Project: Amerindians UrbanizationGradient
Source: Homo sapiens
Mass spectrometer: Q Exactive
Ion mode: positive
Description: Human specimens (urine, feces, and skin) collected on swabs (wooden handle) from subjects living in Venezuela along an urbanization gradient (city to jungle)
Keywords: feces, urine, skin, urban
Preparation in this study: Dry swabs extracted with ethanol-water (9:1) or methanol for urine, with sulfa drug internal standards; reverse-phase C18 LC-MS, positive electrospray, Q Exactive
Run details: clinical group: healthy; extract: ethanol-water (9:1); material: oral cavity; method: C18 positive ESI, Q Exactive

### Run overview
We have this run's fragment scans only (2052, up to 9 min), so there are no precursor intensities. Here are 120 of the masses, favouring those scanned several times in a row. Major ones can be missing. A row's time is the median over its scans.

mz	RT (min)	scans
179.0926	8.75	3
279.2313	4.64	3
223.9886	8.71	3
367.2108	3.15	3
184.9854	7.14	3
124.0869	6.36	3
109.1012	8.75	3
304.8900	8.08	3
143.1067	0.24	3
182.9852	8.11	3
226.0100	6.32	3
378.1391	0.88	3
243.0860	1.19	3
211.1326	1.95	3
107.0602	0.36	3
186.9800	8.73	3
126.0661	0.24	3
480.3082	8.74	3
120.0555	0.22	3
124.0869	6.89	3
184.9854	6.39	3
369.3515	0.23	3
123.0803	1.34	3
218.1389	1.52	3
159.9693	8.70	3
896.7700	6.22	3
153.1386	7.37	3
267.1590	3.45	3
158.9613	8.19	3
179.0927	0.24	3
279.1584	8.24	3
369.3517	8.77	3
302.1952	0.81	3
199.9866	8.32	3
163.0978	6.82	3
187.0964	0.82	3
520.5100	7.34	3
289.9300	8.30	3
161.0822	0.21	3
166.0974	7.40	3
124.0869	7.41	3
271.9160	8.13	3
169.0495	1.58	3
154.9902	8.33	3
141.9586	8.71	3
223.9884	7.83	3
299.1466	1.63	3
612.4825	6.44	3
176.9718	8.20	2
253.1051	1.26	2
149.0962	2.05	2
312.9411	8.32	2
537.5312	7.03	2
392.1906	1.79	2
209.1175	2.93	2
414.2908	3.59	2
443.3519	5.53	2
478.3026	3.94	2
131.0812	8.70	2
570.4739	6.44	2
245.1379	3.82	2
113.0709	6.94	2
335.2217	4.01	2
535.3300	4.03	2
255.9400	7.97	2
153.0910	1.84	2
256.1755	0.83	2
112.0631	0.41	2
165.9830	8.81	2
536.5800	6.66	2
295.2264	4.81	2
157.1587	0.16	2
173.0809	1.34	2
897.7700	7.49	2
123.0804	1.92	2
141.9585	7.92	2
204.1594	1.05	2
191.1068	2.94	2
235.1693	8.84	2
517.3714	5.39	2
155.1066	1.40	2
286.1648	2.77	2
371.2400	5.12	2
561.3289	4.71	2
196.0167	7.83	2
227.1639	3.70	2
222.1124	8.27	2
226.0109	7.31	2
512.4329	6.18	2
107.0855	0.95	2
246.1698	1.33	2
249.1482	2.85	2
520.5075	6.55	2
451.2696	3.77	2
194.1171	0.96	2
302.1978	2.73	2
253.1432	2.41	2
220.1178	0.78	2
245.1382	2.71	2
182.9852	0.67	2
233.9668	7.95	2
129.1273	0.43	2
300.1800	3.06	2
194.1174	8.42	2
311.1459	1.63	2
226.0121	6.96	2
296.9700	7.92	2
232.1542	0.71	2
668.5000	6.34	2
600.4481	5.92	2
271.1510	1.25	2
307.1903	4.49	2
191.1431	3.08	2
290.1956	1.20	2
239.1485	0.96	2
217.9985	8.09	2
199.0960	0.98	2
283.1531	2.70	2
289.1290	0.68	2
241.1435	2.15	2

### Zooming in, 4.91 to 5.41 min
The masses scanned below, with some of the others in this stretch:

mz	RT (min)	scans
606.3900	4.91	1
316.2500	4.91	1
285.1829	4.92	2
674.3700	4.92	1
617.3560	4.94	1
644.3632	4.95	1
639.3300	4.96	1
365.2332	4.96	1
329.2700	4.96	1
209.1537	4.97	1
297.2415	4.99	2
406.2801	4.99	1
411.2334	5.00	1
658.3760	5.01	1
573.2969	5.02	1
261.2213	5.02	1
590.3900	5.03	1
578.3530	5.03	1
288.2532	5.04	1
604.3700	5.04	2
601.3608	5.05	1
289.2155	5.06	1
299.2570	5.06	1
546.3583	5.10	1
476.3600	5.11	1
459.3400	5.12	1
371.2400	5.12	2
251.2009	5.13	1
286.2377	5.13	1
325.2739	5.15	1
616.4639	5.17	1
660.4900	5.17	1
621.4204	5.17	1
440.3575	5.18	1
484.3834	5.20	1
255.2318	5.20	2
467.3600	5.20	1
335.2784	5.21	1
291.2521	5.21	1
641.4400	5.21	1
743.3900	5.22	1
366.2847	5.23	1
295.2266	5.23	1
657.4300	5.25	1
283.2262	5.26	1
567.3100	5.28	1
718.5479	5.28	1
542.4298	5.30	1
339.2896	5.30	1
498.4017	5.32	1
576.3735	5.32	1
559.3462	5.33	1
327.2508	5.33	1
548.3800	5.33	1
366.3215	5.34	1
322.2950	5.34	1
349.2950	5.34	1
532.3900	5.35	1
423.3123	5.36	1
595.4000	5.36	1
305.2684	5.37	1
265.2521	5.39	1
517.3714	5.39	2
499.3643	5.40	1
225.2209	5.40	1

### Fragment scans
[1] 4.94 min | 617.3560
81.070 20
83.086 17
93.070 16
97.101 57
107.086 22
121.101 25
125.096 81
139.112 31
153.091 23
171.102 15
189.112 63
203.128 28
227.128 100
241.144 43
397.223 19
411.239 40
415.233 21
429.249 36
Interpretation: Tentative composition C31H53O12+.
Fragment ions: 429.249 = C22H37O8+; 415.233 = C21H35O8+; 411.239 = C22H35O7+; 397.223 = C21H33O7+; 241.144 = C13H21O4+; 227.128 = C12H19O4+; 203.128 = C10H19O4+; 189.112 = C9H17O4+; 171.102 = C9H15O3+; 153.091 = C9H13O2+; 139.112 = C9H15O+; 107.086 = C8H11+; 97.101 = C7H13+; 93.070 = C7H9+; 83.086 = C6H11+; 81.070 = C6H9+

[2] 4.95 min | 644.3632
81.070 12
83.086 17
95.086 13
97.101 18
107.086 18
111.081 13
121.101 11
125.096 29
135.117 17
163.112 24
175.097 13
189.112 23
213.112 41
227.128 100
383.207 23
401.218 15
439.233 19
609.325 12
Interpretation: Mass differences fit H2O + NH3 to 609.325. Candidate ion formulas, none certain: C32H54NO12+, score 0.55. The first would be C32H50O12 as [M+NH4]+. Assuming C32H54NO12+: peaks explained: 609.325 C32H49O11+, 439.233 C23H35O8+, 401.218 C20H33O8+, 383.207 C20H31O7+, 227.128 C12H19O4+, 213.112 C11H17O4+, 189.112 C9H17O4+, 175.097 C8H15O4+, 163.112 C11H15O+, 135.117 C10H15+, 111.081 C7H11O+, 107.086 C8H11+, 97.101 C7H13+, 95.086 C7H11+, 83.086 C6H11+, 81.070 C6H9+. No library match.

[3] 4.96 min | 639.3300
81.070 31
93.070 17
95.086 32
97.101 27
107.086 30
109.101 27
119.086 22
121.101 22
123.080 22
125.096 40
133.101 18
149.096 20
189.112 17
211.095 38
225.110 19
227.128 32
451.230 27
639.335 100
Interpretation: Fragments with one fitting formula: 149.096 C10H13O+, 119.086 C9H11+, 109.101 C8H13+, 107.086 C8H11+, 97.101 C7H13+, 95.086 C7H11+, 93.070 C7H9+, 81.070 C6H9+. Formula: undetermined. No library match.

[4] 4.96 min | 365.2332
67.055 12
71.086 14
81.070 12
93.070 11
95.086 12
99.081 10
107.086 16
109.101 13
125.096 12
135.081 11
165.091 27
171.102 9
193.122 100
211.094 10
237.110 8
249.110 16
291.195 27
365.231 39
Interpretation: Likely formula C21H32O5 ([M+H]+, ion C21H33O5+). A better scan would help confirm this.
Fragment ions: 365.231 = C21H33O5+ (precursor); 291.195 = C18H27O3+ (loss of C3H6O2); 193.122 = C12H17O2+; 171.102 = C9H15O3+; 165.091 = C10H13O2+; 109.101 = C8H13+; 107.086 = C8H11+; 99.081 = C6H11O+; 95.086 = C7H11+; 93.070 = C7H9+; 81.070 = C6H9+; 71.086 = C5H11+; 67.055 = C5H7+
Candidates for C21H32O5 [M+H]+, with the chance of each: 0.20 CC(C)=CCC(O)C1(O)C(O)=C(C(=O)CC(C)C)C(=O)C1CC=C(C)C; 0.10 CCC(C)C(=O)C1=C(O)C(O)(C(O)CC=C(C)C)C(CC=C(C)C)C1=O; 0.03 CC(C)=CCC1=C(O)C(O)(CCC(C)C)C(=O)C(C(=O)CC(C)C)=C1O; 0.67 not listed

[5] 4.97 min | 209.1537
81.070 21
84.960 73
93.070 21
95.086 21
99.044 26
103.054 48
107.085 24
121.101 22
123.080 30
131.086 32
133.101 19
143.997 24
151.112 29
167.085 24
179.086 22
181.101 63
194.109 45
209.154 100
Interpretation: Likely formula C13H20O2 ([M+H]+, ion C13H21O2+).
Fragment ions: 209.154 = C13H21O2+ (precursor); 151.112 = C10H15O+ (loss of C3H6O); 131.086 = C10H11+; 107.085 = C8H11+; 103.054 = C8H7+; 99.044 = C5H7O2+; 95.086 = C7H11+; 93.070 = C7H9+; 81.070 = C6H9+

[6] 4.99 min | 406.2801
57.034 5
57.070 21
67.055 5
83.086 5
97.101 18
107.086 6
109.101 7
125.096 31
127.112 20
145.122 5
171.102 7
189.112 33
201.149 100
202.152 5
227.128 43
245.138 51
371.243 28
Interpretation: Tentative composition C20H40NO7+.
Fragment ions: 371.243 = C20H35O6+ (loss of H2O + NH3); 245.138 = C12H21O5+; 201.149 = C11H21O3+; 189.112 = C9H17O4+; 171.102 = C9H15O3+; 145.122 = C8H17O2+; 127.112 = C8H15O+; 109.101 = C8H13+; 107.086 = C8H11+; 97.101 = C7H13+; 83.086 = C6H11+; 67.055 = C5H7+; 57.070 = C4H9+; 57.034 = C3H5O+

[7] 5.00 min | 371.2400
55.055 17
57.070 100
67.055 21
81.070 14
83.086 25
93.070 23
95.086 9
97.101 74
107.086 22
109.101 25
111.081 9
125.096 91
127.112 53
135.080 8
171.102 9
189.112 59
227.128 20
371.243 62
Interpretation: Tentative composition C20H35O6+.
Fragment ions: 371.243 = C20H35O6+ (precursor); 227.128 = C12H19O4+; 189.112 = C9H17O4+; 171.102 = C9H15O3+; 127.112 = C8H15O+; 111.081 = C7H11O+; 109.101 = C8H13+; 107.086 = C8H11+; 97.101 = C7H13+; 95.086 = C7H11+; 93.070 = C7H9+; 83.086 = C6H11+; 81.070 = C6H9+; 67.055 = C5H7+; 57.070 = C4H9+; 55.055 = C4H7+

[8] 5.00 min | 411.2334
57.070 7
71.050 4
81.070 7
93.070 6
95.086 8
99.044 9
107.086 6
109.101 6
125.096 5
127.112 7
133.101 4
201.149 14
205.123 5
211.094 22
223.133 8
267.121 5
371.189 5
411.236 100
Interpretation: Tentative composition C20H36NaO7+.
Fragment ions: 411.236 = C20H36NaO7+ (precursor); 267.121 = C12H20NaO5+; 223.133 = C13H19O3+; 211.094 = C9H16NaO4+; 205.123 = C13H17O2+; 201.149 = C11H21O3+; 127.112 = C8H15O+; 109.101 = C8H13+; 107.086 = C8H11+; 99.044 = C5H7O2+; 95.086 = C7H11+; 93.070 = C7H9+; 81.070 = C6H9+; 71.050 = C4H7O+; 57.070 = C4H9+

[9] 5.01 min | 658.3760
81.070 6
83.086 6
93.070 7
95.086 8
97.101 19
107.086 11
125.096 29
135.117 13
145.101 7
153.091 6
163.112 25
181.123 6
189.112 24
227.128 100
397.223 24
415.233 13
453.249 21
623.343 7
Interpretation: Fragments with one fitting formula: 163.112 C11H15O+, 145.101 C11H13+, 135.117 C10H15+, 107.086 C8H11+, 97.101 C7H13+, 95.086 C7H11+, 93.070 C7H9+, 83.086 C6H11+, 81.070 C6H9+. Formula: undetermined. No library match.

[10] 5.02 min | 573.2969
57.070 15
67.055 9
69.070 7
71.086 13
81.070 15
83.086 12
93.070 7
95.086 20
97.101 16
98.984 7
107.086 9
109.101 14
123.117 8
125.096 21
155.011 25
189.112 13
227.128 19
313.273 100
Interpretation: Tentative composition C30H47NaO7P+. This ion alone may not settle the call.
Fragment ions: 313.273 = C19H37O3+; 227.128 = C12H19O4+; 189.112 = C9H17O4+; 123.117 = C9H15+; 109.101 = C8H13+; 107.086 = C8H11+; 97.101 = C7H13+; 95.086 = C7H11+; 93.070 = C7H9+; 83.086 = C6H11+; 81.070 = C6H9+; 71.086 = C5H11+; 69.070 = C5H9+; 67.055 = C5H7+; 57.070 = C4H9+

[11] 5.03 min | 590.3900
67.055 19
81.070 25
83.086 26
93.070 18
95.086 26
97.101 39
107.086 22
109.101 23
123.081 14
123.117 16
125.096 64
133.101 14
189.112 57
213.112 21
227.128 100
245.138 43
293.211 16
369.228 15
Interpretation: Candidate ion formulas, none certain: C30H56NO10+, score 0.75. Assuming C30H56NO10+: fragment formulas: 369.228 C20H33O6+, 293.211 C18H29O3+, 245.138 C12H21O5+, 227.128 C12H19O4+, 213.112 C11H17O4+, 189.112 C9H17O4+, 123.117 C9H15+, 109.101 C8H13+, 107.086 C8H11+, 97.101 C7H13+, 95.086 C7H11+, 93.070 C7H9+, 83.086 C6H11+, 81.070 C6H9+, 67.055 C5H7+. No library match.

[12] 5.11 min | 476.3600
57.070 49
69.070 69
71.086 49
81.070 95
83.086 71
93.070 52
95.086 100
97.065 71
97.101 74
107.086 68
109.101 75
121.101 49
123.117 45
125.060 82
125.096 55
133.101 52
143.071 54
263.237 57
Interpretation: Fragments with one fitting formula: 143.071 C7H11O3+, 125.060 C7H9O2+, 123.117 C9H15+, 109.101 C8H13+, 107.086 C8H11+, 97.101 C7H13+, 97.065 C6H9O+, 95.086 C7H11+, 93.070 C7H9+, 83.086 C6H11+, 81.070 C6H9+, 71.086 C5H11+, 69.070 C5H9+, 57.070 C4H9+. Candidate ion formulas, none certain: C25H50NO7+, score 0.11. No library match. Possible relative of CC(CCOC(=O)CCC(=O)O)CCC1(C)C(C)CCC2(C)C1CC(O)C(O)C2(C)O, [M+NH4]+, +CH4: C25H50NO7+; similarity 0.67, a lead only.

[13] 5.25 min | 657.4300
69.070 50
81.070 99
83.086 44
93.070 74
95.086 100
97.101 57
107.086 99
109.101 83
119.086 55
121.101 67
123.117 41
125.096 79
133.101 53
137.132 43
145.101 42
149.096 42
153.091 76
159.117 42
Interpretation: Fragments with one fitting formula: 159.117 C12H15+, 149.096 C10H13O+, 145.101 C11H13+, 137.132 C10H17+, 123.117 C9H15+, 119.086 C9H11+, 109.101 C8H13+, 107.086 C8H11+, 97.101 C7H13+, 95.086 C7H11+, 93.070 C7H9+, 83.086 C6H11+, 81.070 C6H9+, 69.070 C5H9+. Candidate ion formulas, none certain: C46H57O3+, score 0.21. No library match.

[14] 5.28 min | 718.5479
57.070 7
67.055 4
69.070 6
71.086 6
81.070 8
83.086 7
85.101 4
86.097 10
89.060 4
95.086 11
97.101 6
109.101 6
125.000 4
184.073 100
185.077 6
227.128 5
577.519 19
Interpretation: Fragments with one fitting formula: 109.101 C8H13+, 97.101 C7H13+, 95.086 C7H11+, 86.097 C5H12N+, 83.086 C6H11+, 81.070 C6H9+, 71.086 C5H11+, 69.070 C5H9+, 57.070 C4H9+. Formula: undetermined. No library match.

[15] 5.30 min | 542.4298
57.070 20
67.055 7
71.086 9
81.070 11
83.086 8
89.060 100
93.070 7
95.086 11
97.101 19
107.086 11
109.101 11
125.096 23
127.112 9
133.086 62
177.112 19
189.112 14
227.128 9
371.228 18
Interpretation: [M+NH4]+ of C27H56O9; a weak lead is CCCCCCCCCCCOCCOCCOCCOCCOCCOCCOCCOCCO or something close to it.
Fragment ions: 371.228 = C16H35O9+; 227.128 = C12H19O4+; 189.112 = C9H17O4+; 177.112 = C8H17O4+; 127.112 = C8H15O+; 109.101 = C8H13+; 107.086 = C8H11+; 97.101 = C7H13+; 95.086 = C7H11+; 93.070 = C7H9+; 89.060 = C4H9O2+; 83.086 = C6H11+; 81.070 = C6H9+; 71.086 = C5H11+; 67.055 = C5H7+; 57.070 = C4H9+
Candidates for C27H56O9 [M+NH4]+, with the chance of each: 0.42 CCCCCCCCCCCOCCOCCOCCOCCOCCOCCOCCOCCO; 0.58 not listed

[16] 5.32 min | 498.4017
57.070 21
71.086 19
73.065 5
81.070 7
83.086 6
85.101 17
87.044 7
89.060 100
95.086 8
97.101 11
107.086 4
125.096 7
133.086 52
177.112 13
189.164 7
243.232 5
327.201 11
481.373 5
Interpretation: [M+NH4]+ of C25H52O8; a weak lead is CCCCCCCCCCCOCCOCCOCCOCCOCCOCCOCCO or something close to it. Class: Organooxygen compounds.
Fragment ions: 481.373 = C25H53O8+ (loss of NH3); 327.201 = C14H31O8+; 243.232 = C15H31O2+; 189.164 = C14H21+; 177.112 = C8H17O4+; 107.086 = C8H11+; 97.101 = C7H13+; 95.086 = C7H11+; 89.060 = C4H9O2+; 87.044 = C4H7O2+; 85.101 = C6H13+; 83.086 = C6H11+; 81.070 = C6H9+; 73.065 = C4H9O+; 71.086 = C5H11+; 57.070 = C4H9+

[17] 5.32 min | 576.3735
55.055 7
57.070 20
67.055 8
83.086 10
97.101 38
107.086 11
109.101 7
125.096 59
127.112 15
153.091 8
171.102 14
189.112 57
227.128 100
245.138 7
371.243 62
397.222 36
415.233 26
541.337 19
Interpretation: Tentative composition C29H54NO10+.
Fragment ions: 541.337 = C29H49O9+ (loss of H2O + NH3); 415.233 = C21H35O8+; 371.243 = C20H35O6+; 245.138 = C12H21O5+; 227.128 = C12H19O4+; 189.112 = C9H17O4+; 171.102 = C9H15O3+; 153.091 = C9H13O2+; 127.112 = C8H15O+; 109.101 = C8H13+; 107.086 = C8H11+; 97.101 = C7H13+; 83.086 = C6H11+; 67.055 = C5H7+; 57.070 = C4H9+; 55.055 = C4H7+

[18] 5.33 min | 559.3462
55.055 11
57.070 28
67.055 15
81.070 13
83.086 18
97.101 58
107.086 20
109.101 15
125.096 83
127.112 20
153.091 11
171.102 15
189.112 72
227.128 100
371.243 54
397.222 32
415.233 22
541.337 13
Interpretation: Tentative composition C29H51O10+.
Fragment ions: 541.337 = C29H49O9+ (loss of H2O); 415.233 = C21H35O8+; 397.222 = C21H33O7+; 371.243 = C20H35O6+; 227.128 = C12H19O4+; 189.112 = C9H17O4+; 171.102 = C9H15O3+; 153.091 = C9H13O2+; 127.112 = C8H15O+; 109.101 = C8H13+; 107.086 = C8H11+; 97.101 = C7H13+; 83.086 = C6H11+; 81.070 = C6H9+; 67.055 = C5H7+; 57.070 = C4H9+; 55.055 = C4H7+

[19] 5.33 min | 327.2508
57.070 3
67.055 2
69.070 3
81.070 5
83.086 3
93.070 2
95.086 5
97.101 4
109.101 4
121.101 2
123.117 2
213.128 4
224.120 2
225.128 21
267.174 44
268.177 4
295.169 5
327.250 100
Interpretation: Tentative composition C17H36NaO4+. This ion alone may not settle the call.

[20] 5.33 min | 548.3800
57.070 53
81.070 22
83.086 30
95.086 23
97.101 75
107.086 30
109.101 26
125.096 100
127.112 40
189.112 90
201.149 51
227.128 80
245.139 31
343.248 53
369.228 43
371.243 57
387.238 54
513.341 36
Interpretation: Tentative composition C28H54NO9+.
Fragment ions: 513.341 = C28H49O8+ (loss of H2O + NH3); 387.238 = C20H35O7+; 371.243 = C20H35O6+; 343.248 = C19H35O5+; 245.139 = C12H21O5+; 227.128 = C12H19O4+; 201.149 = C11H21O3+; 189.112 = C9H17O4+; 127.112 = C8H15O+; 109.101 = C8H13+; 107.086 = C8H11+; 97.101 = C7H13+; 95.086 = C7H11+; 83.086 = C6H11+; 81.070 = C6H9+; 57.070 = C4H9+

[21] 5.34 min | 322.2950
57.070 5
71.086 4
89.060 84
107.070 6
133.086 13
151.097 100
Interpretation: [M+NH4]+ of C17H36O4; probably 2-[2-(2-undecoxyethoxy)ethoxy]ethanol, CCCCCCCCCCCOCCOCCOCCO or a near isomer.
Fragment ions: 151.097 = C6H15O4+; 107.070 = C4H11O3+; 71.086 = C5H11+; 57.070 = C4H9+

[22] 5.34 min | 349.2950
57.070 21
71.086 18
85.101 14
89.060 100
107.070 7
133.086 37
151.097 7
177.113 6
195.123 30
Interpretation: [M+H]+ of C19H40O5; probably 2-[2-[2-(2-undecoxyethoxy)ethoxy]ethoxy]ethanol, CCCCCCCCCCCOCCOCCOCCOCCO or a near isomer. Class: Organooxygen compounds.
Fragment ions: 195.123 = C8H19O5+; 151.097 = C6H15O4+; 107.070 = C4H11O3+; 85.101 = C6H13+; 71.086 = C5H11+; 57.070 = C4H9+

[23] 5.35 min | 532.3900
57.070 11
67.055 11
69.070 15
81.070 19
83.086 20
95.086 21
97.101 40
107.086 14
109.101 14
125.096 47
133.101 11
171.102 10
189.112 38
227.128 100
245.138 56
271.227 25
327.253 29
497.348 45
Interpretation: Fragments with one fitting formula: 171.102 C9H15O3+, 109.101 C8H13+, 107.086 C8H11+, 97.101 C7H13+, 95.086 C7H11+, 83.086 C6H11+, 81.070 C6H9+, 69.070 C5H9+, 67.055 C5H7+, 57.070 C4H9+. Formula: undetermined. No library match.

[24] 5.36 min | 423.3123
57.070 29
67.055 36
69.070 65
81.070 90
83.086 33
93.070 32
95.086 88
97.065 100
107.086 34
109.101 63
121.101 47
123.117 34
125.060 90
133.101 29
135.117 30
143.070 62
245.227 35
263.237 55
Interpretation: Likely formula C25H42O5 ([M+H]+, ion C25H43O5+).
Fragment ions: 263.237 = C18H31O+; 245.227 = C18H29+; 143.070 = C7H11O3+; 135.117 = C10H15+; 125.060 = C7H9O2+; 123.117 = C9H15+; 109.101 = C8H13+; 107.086 = C8H11+; 97.065 = C6H9O+; 95.086 = C7H11+; 93.070 = C7H9+; 83.086 = C6H11+; 81.070 = C6H9+; 69.070 = C5H9+; 67.055 = C5H7+; 57.070 = C4H9+

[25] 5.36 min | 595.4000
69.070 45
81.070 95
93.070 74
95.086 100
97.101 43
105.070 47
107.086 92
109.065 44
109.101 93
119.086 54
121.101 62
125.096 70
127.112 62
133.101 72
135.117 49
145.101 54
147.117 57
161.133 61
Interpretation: Tentative composition C37H55O6+.
Fragment ions: 161.133 = C12H17+; 147.117 = C11H15+; 145.101 = C11H13+; 135.117 = C10H15+; 127.112 = C8H15O+; 119.086 = C9H11+; 109.101 = C8H13+; 109.065 = C7H9O+; 107.086 = C8H11+; 105.070 = C8H9+; 97.101 = C7H13+; 95.086 = C7H11+; 93.070 = C7H9+; 81.070 = C6H9+; 69.070 = C5H9+

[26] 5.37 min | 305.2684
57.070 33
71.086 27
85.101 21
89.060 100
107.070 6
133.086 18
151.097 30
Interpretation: Comes out with scan 21, and together they fit one molecule, C17H36O4, as [M+NH4]+ there and [M+H]+ here. [M+H]+ of C17H36O4; probably 2-[2-(2-undecoxyethoxy)ethoxy]ethanol, CCCCCCCCCCCOCCOCCOCCO or a near isomer. Class: Organooxygen compounds.
Fragment ions: 151.097 = C6H15O4+; 107.070 = C4H11O3+; 85.101 = C6H13+; 71.086 = C5H11+; 57.070 = C4H9+

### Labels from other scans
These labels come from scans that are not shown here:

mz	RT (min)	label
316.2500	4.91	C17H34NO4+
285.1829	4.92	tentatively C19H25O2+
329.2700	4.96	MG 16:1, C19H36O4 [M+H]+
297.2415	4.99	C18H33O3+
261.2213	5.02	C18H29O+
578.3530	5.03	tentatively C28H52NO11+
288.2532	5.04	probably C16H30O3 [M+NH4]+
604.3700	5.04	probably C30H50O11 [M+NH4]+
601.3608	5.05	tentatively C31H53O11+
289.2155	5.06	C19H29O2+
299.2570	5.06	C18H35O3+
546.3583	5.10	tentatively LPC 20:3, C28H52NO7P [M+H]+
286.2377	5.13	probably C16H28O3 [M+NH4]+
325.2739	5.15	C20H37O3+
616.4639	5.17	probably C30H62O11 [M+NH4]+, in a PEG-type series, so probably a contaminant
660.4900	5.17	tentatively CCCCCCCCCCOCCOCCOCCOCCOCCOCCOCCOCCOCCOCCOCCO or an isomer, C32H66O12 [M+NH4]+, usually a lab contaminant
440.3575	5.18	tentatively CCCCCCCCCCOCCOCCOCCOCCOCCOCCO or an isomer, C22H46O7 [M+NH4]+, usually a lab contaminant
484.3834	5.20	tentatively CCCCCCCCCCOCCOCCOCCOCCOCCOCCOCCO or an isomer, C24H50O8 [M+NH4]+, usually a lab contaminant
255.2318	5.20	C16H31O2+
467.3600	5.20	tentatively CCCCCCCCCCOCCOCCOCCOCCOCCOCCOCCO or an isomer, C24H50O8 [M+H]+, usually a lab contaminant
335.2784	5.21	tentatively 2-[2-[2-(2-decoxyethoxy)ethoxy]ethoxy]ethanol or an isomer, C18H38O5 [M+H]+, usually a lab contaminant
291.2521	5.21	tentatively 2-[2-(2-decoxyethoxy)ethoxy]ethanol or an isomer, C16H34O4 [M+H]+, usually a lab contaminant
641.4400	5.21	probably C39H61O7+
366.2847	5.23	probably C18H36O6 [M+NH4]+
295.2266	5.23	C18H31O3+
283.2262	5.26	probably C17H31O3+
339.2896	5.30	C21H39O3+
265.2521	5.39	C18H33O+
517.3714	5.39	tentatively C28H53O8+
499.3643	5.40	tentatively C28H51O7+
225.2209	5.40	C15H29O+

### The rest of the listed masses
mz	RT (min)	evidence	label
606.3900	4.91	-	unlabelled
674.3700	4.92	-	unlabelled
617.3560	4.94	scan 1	tentatively C31H53O12+
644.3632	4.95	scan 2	unlabelled
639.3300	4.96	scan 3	unlabelled
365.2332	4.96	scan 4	probably C21H32O5 [M+H]+
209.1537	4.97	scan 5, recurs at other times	probably C13H20O2 [M+H]+ (perhaps background, or a peak's tail)
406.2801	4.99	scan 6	tentatively C20H40NO7+
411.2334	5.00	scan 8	tentatively C20H36NaO7+
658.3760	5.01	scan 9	unlabelled
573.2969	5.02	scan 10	tentatively C30H47NaO7P+
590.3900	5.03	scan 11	unlabelled
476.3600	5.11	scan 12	unlabelled
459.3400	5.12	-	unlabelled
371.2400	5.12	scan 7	tentatively C20H35O6+
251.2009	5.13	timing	probably [M+H-H2O]+ of the molecule that gives 286.2377 (C16H28O3)
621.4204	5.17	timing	probably [M+Na]+ of the molecule that gives 616.4639 (C30H62O11), in a PEG-type series, so probably a contaminant
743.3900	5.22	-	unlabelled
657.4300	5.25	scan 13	unlabelled
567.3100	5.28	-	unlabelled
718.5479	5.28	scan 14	unlabelled
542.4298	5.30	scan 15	tentatively CCCCCCCCCCCOCCOCCOCCOCCOCCOCCOCCOCCO or an isomer, C27H56O9 [M+NH4]+, usually a lab contaminant
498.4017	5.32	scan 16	tentatively CCCCCCCCCCCOCCOCCOCCOCCOCCOCCOCCO or an isomer, C25H52O8 [M+NH4]+, usually a lab contaminant
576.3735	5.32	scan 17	tentatively C29H54NO10+
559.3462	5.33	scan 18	tentatively C29H51O10+
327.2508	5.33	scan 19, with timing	probably [M+Na]+ of the molecule that gives 305.2684 (likely 2-[2-(2-undecoxyethoxy)ethoxy]ethanol or an isomer), usually a lab contaminant
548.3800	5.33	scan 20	tentatively C28H54NO9+
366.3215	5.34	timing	probably [M+NH4]+ of the molecule that gives 349.2950 (C19H40O5), usually a lab contaminant
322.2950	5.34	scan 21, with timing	probably [M+NH4]+ of the molecule that gives 305.2684 (likely 2-[2-(2-undecoxyethoxy)ethoxy]ethanol or an isomer), usually a lab contaminant
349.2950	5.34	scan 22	likely 2-[2-[2-(2-undecoxyethoxy)ethoxy]ethoxy]ethanol or an isomer, C19H40O5 [M+H]+, usually a lab contaminant
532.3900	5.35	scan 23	unlabelled
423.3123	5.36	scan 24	probably C25H42O5 [M+H]+
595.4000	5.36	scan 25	tentatively C37H55O6+
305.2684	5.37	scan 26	likely 2-[2-(2-undecoxyethoxy)ethoxy]ethanol or an isomer, C17H36O4 [M+H]+, usually a lab contaminant

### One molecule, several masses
- At 5.13 min, 2 masses probably come from one molecule, C16H28O3: 286.2377 [M+NH4]+ and 251.2009 [M+H-H2O]+.
- At 5.17 min, 2 masses probably come from one molecule, C30H62O11, in a PEG-type series, so probably a contaminant: 616.4639 [M+NH4]+ and 621.4204 [M+Na]+.
- At 5.34 min, 2 masses probably come from one molecule, likely 2-[2-[2-(2-undecoxyethoxy)ethoxy]ethoxy]ethanol or an isomer (C19H40O5), usually a lab contaminant: 349.2950 [M+H]+ and 366.3215 [M+NH4]+.
- At 5.37 min, 3 masses probably come from one molecule, likely 2-[2-(2-undecoxyethoxy)ethoxy]ethanol or an isomer (C17H36O4), usually a lab contaminant: 305.2684 [M+H]+, 327.2508 [M+Na]+ and 322.2950 [M+NH4]+.